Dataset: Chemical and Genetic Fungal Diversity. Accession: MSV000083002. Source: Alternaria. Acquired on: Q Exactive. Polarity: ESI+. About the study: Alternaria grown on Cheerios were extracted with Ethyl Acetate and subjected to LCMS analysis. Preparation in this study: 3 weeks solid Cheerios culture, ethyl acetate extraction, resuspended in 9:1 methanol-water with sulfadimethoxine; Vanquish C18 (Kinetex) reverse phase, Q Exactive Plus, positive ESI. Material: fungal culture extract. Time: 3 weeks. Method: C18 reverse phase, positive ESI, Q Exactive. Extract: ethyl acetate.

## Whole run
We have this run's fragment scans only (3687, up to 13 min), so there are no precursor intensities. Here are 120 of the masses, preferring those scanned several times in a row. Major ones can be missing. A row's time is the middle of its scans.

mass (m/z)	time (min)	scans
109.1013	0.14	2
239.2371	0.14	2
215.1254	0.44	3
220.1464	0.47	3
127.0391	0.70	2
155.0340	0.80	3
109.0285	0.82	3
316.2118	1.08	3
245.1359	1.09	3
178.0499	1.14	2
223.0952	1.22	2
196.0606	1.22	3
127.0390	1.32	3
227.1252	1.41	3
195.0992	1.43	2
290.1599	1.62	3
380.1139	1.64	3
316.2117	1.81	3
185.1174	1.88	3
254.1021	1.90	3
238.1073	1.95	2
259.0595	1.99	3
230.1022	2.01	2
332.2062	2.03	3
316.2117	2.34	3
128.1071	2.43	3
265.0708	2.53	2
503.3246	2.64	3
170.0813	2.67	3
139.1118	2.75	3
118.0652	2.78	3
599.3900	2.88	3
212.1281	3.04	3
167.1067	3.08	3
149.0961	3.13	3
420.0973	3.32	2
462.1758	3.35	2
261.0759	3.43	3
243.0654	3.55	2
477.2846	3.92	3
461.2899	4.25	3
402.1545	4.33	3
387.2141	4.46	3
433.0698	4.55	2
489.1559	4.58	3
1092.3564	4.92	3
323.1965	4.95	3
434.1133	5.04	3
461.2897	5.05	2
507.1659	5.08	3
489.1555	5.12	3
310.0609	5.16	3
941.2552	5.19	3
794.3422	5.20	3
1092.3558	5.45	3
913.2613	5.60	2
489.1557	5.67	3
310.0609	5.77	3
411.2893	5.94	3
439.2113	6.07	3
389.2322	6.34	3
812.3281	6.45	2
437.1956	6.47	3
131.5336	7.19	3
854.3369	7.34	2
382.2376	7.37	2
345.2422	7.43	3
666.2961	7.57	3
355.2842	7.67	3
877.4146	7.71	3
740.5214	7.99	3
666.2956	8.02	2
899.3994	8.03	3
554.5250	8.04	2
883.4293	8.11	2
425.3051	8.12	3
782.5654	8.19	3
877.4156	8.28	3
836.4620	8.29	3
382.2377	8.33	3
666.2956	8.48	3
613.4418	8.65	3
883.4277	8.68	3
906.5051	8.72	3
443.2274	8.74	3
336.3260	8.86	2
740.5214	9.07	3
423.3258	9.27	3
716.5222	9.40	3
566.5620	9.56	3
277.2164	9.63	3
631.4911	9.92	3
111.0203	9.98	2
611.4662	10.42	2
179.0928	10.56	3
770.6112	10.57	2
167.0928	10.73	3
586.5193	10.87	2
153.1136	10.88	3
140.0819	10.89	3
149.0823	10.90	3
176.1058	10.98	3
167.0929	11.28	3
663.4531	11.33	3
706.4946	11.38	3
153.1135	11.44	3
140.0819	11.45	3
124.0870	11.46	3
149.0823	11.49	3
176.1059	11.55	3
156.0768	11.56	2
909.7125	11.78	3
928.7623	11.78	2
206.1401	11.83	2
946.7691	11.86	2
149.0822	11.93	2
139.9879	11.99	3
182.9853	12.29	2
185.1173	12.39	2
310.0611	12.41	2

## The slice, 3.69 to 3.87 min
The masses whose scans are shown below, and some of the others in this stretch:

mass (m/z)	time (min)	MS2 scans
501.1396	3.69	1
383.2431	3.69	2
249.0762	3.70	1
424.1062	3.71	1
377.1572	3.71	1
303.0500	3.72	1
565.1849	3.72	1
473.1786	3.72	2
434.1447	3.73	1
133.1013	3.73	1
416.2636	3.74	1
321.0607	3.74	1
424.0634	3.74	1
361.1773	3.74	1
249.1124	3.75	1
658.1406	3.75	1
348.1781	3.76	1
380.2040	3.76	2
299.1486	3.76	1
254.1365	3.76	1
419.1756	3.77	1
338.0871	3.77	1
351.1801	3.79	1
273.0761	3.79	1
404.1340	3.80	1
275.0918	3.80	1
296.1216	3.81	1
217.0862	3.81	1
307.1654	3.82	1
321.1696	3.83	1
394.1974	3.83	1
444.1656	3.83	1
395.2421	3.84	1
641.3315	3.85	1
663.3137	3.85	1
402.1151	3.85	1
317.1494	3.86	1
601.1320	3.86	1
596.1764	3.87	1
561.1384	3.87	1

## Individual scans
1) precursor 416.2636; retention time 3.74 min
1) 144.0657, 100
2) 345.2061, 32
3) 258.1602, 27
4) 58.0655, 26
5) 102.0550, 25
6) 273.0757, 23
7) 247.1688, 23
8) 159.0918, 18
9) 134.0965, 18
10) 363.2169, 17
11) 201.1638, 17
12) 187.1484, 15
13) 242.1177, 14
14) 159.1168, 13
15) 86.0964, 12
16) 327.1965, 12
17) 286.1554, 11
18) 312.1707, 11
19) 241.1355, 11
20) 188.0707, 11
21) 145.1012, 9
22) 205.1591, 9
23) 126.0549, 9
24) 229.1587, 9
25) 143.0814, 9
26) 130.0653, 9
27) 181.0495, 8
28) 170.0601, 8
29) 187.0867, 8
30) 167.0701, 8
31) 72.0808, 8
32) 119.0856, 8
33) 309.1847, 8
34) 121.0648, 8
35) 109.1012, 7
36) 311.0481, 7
Tentative composition C21H38NO7+. This scan alone may not settle the call. Estimated probability 0.88.
Assigned peaks:
- 109.1012: C8H13+
- 119.0856: C9H11+
- 121.0648: C8H9O+
- 145.1012: C11H13+
- 159.1168: C12H15+
- 167.0701: C9H11O3+
- 170.0601: C11H8NO+
- 181.0495: C9H9O4+
- 187.1484: C14H19+
- 188.0707: C11H10NO2+
- 201.1638: C15H21+
- 205.1591: C14H21O+
- 327.1965: C21H27O3+
- 345.2061: C21H29O4+
- 363.2169: C21H31O5+

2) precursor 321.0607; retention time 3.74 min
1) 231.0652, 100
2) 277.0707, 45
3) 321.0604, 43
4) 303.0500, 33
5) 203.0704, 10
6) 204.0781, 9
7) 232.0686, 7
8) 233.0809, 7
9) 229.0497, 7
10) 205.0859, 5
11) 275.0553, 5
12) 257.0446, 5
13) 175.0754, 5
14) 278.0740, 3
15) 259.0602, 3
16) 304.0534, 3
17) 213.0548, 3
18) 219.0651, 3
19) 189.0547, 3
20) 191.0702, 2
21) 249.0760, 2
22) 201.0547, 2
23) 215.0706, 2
Level 3: C15H12O8 | [M+H]+ | alternarian acid or isomer | COc1cc(O)c(C(=O)O)c(-c2c(C)cc(C(=O)O)oc2=O)c1.
Assigned peaks:
- 231.0652: C13H11O4+
- 257.0446: C14H9O5+
- 259.0602: C14H11O5+
- 275.0553: C14H11O6+
- 277.0707: C14H13O6+
- 303.0500: C15H11O7+
- 321.0604: C15H13O8+ precursor

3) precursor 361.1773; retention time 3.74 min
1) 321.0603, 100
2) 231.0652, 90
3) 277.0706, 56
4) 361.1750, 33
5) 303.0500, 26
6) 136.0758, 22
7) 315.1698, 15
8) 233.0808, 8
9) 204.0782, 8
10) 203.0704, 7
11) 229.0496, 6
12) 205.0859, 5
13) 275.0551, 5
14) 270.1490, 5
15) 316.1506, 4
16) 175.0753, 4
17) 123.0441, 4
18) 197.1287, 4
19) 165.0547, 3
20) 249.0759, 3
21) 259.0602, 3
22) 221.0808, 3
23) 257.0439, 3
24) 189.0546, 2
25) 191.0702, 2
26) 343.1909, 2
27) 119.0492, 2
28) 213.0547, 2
Tentative composition C19H25N2O5+. This scan alone may not settle the call. Much of the strong signal is not assigned to this ion.

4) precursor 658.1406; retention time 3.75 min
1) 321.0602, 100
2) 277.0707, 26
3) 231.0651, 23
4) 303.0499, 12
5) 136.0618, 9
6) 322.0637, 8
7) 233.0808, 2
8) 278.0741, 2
Elutes with scan 2, and together they fit one molecule, C15H12O8, as [M+H]+ there and [2M+NH4]+ here. That would make the ion C30H28NO16+.
Assigned peaks:
- 231.0651: C13H11O4+
- 277.0707: C14H13O6+
- 303.0499: C15H11O7+
- 321.0602: C15H13O8+

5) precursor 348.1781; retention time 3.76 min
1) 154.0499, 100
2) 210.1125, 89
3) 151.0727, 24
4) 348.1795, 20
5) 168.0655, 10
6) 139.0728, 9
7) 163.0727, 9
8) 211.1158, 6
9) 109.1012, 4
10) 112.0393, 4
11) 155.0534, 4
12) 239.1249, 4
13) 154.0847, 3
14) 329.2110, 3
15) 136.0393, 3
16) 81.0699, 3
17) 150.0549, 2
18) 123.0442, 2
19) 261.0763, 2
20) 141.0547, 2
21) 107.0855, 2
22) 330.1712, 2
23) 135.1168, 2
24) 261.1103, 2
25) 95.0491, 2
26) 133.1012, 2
Tentative composition C19H26NO5+. Estimated probability 0.74.
Assigned peaks:
- 109.1012: C8H13+
- 112.0393: C5H6NO2+
- 154.0499: C7H8NO3+
- 168.0655: C8H10NO3+
- 210.1125: C11H16NO3+
- 348.1795: C19H26NO5+ precursor

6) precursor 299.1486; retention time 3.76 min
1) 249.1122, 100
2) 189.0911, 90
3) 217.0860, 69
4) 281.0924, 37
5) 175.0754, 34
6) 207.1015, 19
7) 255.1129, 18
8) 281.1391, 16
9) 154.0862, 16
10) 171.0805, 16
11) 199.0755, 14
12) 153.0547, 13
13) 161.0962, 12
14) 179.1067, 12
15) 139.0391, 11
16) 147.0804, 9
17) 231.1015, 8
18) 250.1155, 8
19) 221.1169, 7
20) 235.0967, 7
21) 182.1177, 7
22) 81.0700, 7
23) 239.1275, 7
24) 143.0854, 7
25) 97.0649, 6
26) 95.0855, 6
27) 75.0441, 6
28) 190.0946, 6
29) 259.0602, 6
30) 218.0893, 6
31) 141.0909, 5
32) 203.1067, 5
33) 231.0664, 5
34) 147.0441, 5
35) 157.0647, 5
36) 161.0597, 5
Tentative composition C15H23O6+. Another ion of the same compound would help confirm this. Estimated probability 0.89.
Assigned peaks:
- 75.0441: C3H7O2+
- 81.0700: C6H9+
- 95.0855: C7H11+
- 97.0649: C6H9O+
- 139.0391: C7H7O3+
- 141.0909: C8H13O2+
- 143.0854: C11H11+
- 147.0441: C9H7O2+
- 147.0804: C10H11O+
- 153.0547: C8H9O3+
- 157.0647: C11H9O+
- 161.0597: C10H9O2+
- 161.0962: C11H13O+
- 171.0805: C12H11O+
- 179.1067: C11H15O2+
- 189.0911: C12H13O2+
- 199.0755: C13H11O2+
- 203.1067: C13H15O2+
- 207.1015: C12H15O3+
- 217.0860: C13H13O3+
- 221.1169: C13H17O3+
- 231.1015: C14H15O3+
- 235.0967: C13H15O4+
- 239.1275: C13H19O4+
- 249.1122: C14H17O4+
- 281.1391: C15H21O5+

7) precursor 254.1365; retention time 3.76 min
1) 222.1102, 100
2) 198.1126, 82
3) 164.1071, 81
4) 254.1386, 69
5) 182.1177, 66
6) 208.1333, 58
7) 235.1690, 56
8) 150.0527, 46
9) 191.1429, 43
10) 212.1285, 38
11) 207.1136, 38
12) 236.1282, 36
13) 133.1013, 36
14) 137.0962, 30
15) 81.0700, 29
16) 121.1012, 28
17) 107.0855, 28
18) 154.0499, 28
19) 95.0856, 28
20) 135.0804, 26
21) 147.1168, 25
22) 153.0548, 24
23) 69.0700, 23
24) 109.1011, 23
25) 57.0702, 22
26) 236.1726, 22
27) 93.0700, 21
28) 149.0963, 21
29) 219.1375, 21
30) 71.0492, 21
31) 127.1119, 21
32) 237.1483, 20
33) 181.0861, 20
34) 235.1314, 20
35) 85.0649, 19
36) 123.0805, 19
Tentative composition C13H20NO4+. Estimated probability 0.60.
Assigned peaks:
- 57.0702: C4H9+
- 69.0700: C5H9+
- 71.0492: C4H7O+
- 81.0700: C6H9+
- 85.0649: C5H9O+
- 93.0700: C7H9+
- 95.0856: C7H11+
- 107.0855: C8H11+
- 109.1011: C8H13+
- 121.1012: C9H13+
- 123.0805: C8H11O+
- 127.1119: C8H15O+
- 133.1013: C10H13+
- 135.0804: C9H11O+
- 137.0962: C9H13O+
- 147.1168: C11H15+
- 149.0963: C10H13O+
- 153.0548: C8H9O3+
- 154.0499: C7H8NO3+
- 164.1071: C10H14NO+
- 181.0861: C10H13O3+
- 182.1177: C10H16NO2+
- 198.1126: C10H16NO3+
- 208.1333: C12H18NO2+
- 212.1285: C11H18NO3+
- 236.1282: C13H18NO3+
- 254.1386: C13H20NO4+ precursor

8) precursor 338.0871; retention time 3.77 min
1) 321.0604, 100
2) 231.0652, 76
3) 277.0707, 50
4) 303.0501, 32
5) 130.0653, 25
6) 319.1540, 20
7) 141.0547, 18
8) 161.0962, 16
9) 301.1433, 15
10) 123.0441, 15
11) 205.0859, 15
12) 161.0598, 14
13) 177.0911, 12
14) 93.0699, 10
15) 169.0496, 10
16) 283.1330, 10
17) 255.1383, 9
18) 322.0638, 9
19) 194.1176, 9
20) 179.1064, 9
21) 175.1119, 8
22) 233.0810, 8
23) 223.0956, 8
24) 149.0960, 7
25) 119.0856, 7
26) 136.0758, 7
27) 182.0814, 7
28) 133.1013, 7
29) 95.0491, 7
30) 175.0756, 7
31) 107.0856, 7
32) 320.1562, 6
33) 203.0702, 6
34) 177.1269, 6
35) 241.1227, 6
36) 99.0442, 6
Elutes with scan 2, and the two masses fit one molecule, C15H12O8, as [M+H]+ there and [M+NH4]+ here. The ion is then C15H16NO8+.
Assigned peaks:
- 93.0699: C7H9+
- 95.0491: C6H7O+
- 99.0442: C5H7O2+
- 107.0856: C8H11+
- 119.0856: C9H11+
- 123.0441: C7H7O2+
- 133.1013: C10H13+
- 141.0547: C7H9O3+
- 149.0960: C10H13O+
- 161.0598: C10H9O2+
- 161.0962: C11H13O+
- 169.0496: C8H9O4+
- 175.0756: C11H11O2+
- 175.1119: C12H15O+
- 177.0911: C11H13O2+
- 182.0814: C9H12NO3+
- 203.0702: C12H11O3+
- 205.0859: C12H13O3+
- 223.0956: C12H15O4+
- 231.0652: C13H11O4+
- 233.0810: C13H13O4+
- 277.0707: C14H13O6+
- 303.0501: C15H11O7+
- 321.0604: C15H13O8+

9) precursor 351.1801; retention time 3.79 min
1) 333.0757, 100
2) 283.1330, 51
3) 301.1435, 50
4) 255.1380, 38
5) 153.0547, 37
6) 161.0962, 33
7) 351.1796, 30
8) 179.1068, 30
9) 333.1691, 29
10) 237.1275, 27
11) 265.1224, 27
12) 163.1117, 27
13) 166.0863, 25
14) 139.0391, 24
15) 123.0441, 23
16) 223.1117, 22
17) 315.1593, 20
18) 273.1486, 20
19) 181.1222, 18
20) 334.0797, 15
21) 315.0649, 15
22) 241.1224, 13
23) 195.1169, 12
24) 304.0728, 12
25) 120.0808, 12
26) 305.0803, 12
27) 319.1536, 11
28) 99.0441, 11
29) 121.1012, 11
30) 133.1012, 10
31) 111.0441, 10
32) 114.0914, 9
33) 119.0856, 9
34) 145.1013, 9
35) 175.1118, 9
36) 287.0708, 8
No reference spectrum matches. No formula scored well. Mass differences fit H2O to 333.1691, CH4O to 319.1536, 2 H2O to 315.1593. By mass alone: 163.1117 C11H15O+, 153.0547 C8H9O3+, 145.1013 C11H13+, 139.0391 C7H7O3+, 133.1012 C10H13+, 123.0441 C7H7O2+, 121.1012 C9H13+, 120.0808 C8H10N+, 119.0856 C9H11+, 114.0914 C6H12NO+, 111.0441 C6H7O2+, 99.0441 C5H7O2+.

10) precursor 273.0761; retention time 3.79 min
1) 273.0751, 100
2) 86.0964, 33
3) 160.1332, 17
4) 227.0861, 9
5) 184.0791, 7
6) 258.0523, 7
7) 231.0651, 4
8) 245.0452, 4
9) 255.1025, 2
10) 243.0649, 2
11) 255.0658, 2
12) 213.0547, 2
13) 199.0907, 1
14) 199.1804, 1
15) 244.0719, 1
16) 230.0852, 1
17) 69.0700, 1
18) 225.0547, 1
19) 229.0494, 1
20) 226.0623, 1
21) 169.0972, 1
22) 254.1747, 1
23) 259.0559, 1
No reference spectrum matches. No formula scored well. Mass differences fit C2H4 to 245.0452, C2H2O to 231.0651. By mass alone: 86.0964 C5H12N+.

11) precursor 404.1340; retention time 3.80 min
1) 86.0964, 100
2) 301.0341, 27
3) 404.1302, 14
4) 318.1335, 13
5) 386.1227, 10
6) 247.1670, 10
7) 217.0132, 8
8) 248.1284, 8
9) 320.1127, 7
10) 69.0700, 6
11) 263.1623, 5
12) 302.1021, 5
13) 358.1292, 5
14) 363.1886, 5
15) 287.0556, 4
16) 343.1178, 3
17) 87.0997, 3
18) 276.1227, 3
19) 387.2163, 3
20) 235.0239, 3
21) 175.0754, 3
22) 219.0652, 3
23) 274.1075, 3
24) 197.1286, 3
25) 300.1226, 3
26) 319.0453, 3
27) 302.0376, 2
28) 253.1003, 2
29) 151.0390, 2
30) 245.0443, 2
Likely formula C20H21NO8 ([M+H]+, ion C20H22NO8+). Estimated probability 0.96.
Assigned peaks:
- 69.0700: C5H9+
- 86.0964: C5H12N+
- 248.1284: C14H18NO3+
- 301.0341: C15H9O7+
- 302.1021: C16H16NO5+
- 318.1335: C17H20NO5+
- 320.1127: C16H18NO6+
- 358.1292: C19H20NO6+
- 386.1227: C20H20NO7+
- 404.1302: C20H22NO8+ precursor

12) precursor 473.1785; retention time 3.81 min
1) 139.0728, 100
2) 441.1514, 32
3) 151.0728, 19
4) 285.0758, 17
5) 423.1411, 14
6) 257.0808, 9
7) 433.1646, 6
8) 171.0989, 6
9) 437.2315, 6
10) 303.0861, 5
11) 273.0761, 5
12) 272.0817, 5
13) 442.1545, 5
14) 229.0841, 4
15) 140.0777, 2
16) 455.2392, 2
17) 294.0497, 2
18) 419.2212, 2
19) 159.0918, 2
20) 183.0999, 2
Tentative composition C23H30NaO9+. This scan alone may not settle the call. Estimated probability 0.74.
Assigned peaks:
- 139.0728: C6H12NaO2+
- 151.0728: C7H12NaO2+
- 171.0989: C7H16NaO3+
- 257.0808: C15H13O4+
- 273.0761: C15H13O5+
- 285.0758: C16H13O5+
- 303.0861: C16H15O6+
- 441.1514: C22H26NaO8+

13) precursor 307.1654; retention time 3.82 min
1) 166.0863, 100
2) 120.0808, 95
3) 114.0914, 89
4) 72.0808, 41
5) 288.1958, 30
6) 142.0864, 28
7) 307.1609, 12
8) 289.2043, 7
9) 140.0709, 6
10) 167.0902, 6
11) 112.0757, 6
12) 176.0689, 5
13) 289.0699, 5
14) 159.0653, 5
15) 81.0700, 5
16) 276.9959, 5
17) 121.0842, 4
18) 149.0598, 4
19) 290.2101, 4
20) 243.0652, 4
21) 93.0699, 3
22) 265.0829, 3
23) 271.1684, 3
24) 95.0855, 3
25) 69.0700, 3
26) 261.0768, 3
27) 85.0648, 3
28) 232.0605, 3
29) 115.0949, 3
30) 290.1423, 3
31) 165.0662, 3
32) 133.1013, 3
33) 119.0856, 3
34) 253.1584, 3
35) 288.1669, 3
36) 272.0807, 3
[M+H]+ of C16H22N2O4; a weak lead is Acetyl-valyl-phenylalanine, CC(=O)NC(C(=O)NC(Cc1ccccc1)C(=O)O)C(C)C or something close to it. Estimated probability 0.54.
Assigned peaks:
- 72.0808: C4H10N+
- 81.0700: C6H9+
- 112.0757: C6H10NO+
- 114.0914: C6H12NO+
- 120.0808: C8H10N+
- 140.0709: C7H10NO2+
- 142.0864: C7H12NO2+
- 149.0598: C9H9O2+
- 159.0653: C7H11O4+
- 166.0863: C9H12NO2+

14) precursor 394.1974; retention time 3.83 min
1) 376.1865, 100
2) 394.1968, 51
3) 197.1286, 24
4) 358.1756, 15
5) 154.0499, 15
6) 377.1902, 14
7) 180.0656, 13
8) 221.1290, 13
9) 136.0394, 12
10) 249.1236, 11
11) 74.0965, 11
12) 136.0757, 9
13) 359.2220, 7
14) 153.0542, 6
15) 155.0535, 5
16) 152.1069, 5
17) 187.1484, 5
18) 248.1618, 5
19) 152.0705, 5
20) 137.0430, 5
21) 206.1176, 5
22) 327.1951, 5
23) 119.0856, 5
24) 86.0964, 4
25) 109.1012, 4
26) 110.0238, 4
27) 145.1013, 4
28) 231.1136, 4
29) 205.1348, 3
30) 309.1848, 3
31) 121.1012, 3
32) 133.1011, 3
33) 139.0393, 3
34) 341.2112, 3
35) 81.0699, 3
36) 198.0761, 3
Tentative composition C19H28N3O6+. Estimated probability 0.63.
Assigned peaks:
- 74.0965: C4H12N+
- 86.0964: C5H12N+
- 109.1012: C8H13+
- 110.0238: C5H4NO2+
- 119.0856: C9H11+
- 136.0394: C7H6NO2+
- 136.0757: C8H10NO+
- 152.0705: C8H10NO2+
- 152.1069: C9H14NO+
- 153.0542: C8H9O3+
- 154.0499: C7H8NO3+
- 180.0656: C9H10NO3+
- 187.1484: C14H19+
- 197.1286: C10H17N2O2+
- 206.1176: C12H16NO2+
- 221.1290: C12H17N2O2+
- 249.1236: C13H17N2O3+
- 358.1756: C19H24N3O4+
- 376.1865: C19H26N3O5+
- 394.1968: C19H28N3O6+ precursor

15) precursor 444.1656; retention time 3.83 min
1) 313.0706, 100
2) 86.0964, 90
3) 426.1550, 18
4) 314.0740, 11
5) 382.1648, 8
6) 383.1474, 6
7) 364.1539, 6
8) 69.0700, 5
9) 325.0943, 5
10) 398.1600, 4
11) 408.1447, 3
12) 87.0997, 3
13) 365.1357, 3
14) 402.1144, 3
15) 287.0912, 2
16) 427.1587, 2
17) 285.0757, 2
Likely formula C23H25NO8 ([M+H]+, ion C23H26NO8+). Estimated probability 0.98.
Assigned peaks:
- 69.0700: C5H9+
- 86.0964: C5H12N+
- 313.0706: C17H13O6+
- 364.1539: C22H22NO4+
- 382.1648: C22H24NO5+
- 426.1550: C23H24NO7+

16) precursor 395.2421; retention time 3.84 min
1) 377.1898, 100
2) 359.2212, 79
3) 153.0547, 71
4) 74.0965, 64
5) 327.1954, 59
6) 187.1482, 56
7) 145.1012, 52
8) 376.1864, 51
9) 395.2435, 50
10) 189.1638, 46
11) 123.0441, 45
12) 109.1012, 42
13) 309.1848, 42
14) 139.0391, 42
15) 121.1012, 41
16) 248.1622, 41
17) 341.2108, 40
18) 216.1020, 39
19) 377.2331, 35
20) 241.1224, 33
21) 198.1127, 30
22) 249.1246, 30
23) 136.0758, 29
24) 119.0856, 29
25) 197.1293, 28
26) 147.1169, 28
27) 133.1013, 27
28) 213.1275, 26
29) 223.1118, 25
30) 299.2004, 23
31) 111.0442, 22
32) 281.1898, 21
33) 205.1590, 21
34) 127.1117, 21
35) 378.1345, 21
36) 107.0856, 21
Likely formula C22H34O6 ([M+H]+, ion C22H35O6+). Estimated probability 0.84.
Assigned peaks:
- 107.0856: C8H11+
- 109.1012: C8H13+
- 111.0442: C6H7O2+
- 119.0856: C9H11+
- 121.1012: C9H13+
- 123.0441: C7H7O2+
- 127.1117: C8H15O+
- 133.1013: C10H13+
- 139.0391: C7H7O3+
- 145.1012: C11H13+
- 147.1169: C11H15+
- 153.0547: C8H9O3+
- 187.1482: C14H19+
- 189.1638: C14H21+
- 205.1590: C14H21O+
- 213.1275: C15H17O+
- 281.1898: C20H25O+
- 299.2004: C20H27O2+
- 309.1848: C21H25O2+
- 327.1954: C21H27O3+
- 341.2108: C22H29O3+
- 359.2212: C22H31O4+
- 377.2331: C22H33O5+
- 395.2435: C22H35O6+ precursor
Candidates for C22H34O6 [M+H]+, with the chance of each:
- Guignardone W, COC1CC(O)C2=C(CC3C(C(C)=CCC(O)C(C)(C)O)CCC3(C)O2)C1=O 35%
- not listed 65%

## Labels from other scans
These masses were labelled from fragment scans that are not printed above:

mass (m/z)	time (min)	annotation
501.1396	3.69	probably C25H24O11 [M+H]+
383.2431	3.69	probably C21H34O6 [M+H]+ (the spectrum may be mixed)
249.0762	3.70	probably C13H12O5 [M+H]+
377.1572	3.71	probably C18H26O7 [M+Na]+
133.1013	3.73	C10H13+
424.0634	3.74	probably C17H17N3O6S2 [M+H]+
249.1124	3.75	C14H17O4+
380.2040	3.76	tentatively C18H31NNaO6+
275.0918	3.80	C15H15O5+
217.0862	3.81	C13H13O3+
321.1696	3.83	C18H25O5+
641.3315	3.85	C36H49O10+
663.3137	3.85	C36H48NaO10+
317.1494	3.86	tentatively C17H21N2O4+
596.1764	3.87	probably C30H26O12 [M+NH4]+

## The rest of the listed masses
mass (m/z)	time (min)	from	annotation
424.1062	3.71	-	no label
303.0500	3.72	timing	probably [M+H-H2O]+ of the molecule that gives 321.0607 (tentatively alternarian acid or an isomer)
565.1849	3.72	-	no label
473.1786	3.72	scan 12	tentatively C23H30NaO9+
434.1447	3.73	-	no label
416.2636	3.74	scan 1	tentatively C21H38NO7+
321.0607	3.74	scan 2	tentatively alternarian acid or an isomer, C15H12O8 [M+H]+
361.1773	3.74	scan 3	tentatively C19H25N2O5+ (the spectrum may be mixed)
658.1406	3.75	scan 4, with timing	probably [2M+NH4]+ of the molecule that gives 321.0607 (tentatively alternarian acid or an isomer)
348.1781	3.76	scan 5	tentatively C19H26NO5+
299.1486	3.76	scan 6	tentatively C15H23O6+
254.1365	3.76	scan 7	tentatively C13H20NO4+
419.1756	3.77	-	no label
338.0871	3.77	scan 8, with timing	probably [M+NH4]+ of the molecule that gives 321.0607 (tentatively alternarian acid or an isomer)
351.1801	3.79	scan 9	no label
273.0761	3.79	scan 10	no label
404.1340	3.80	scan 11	probably C20H21NO8 [M+H]+
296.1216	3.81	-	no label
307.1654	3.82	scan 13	tentatively Acetyl-valyl-phenylalanine or an isomer, C16H22N2O4 [M+H]+
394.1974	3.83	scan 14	tentatively C19H28N3O6+
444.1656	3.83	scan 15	probably C23H25NO8 [M+H]+
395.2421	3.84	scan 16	probably C22H34O6 [M+H]+
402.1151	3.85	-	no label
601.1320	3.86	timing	probably [M+Na]+ of the molecule that gives 596.1764 (C30H26O12)
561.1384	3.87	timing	probably [M+H-H2O]+ of the molecule that gives 596.1764 (C30H26O12)

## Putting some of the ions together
- At 3.74 min, 4 masses probably come from one molecule, tentatively alternarian acid or an isomer (C15H12O8): 321.0607 [M+H]+, 338.0871 [M+NH4]+, 303.0500 [M+H-H2O]+ and 658.1406 [2M+NH4]+.
- At 3.87 min, 3 masses probably come from one molecule, C30H26O12: 596.1764 [M+NH4]+, 601.1320 [M+Na]+ and 561.1384 [M+H-H2O]+.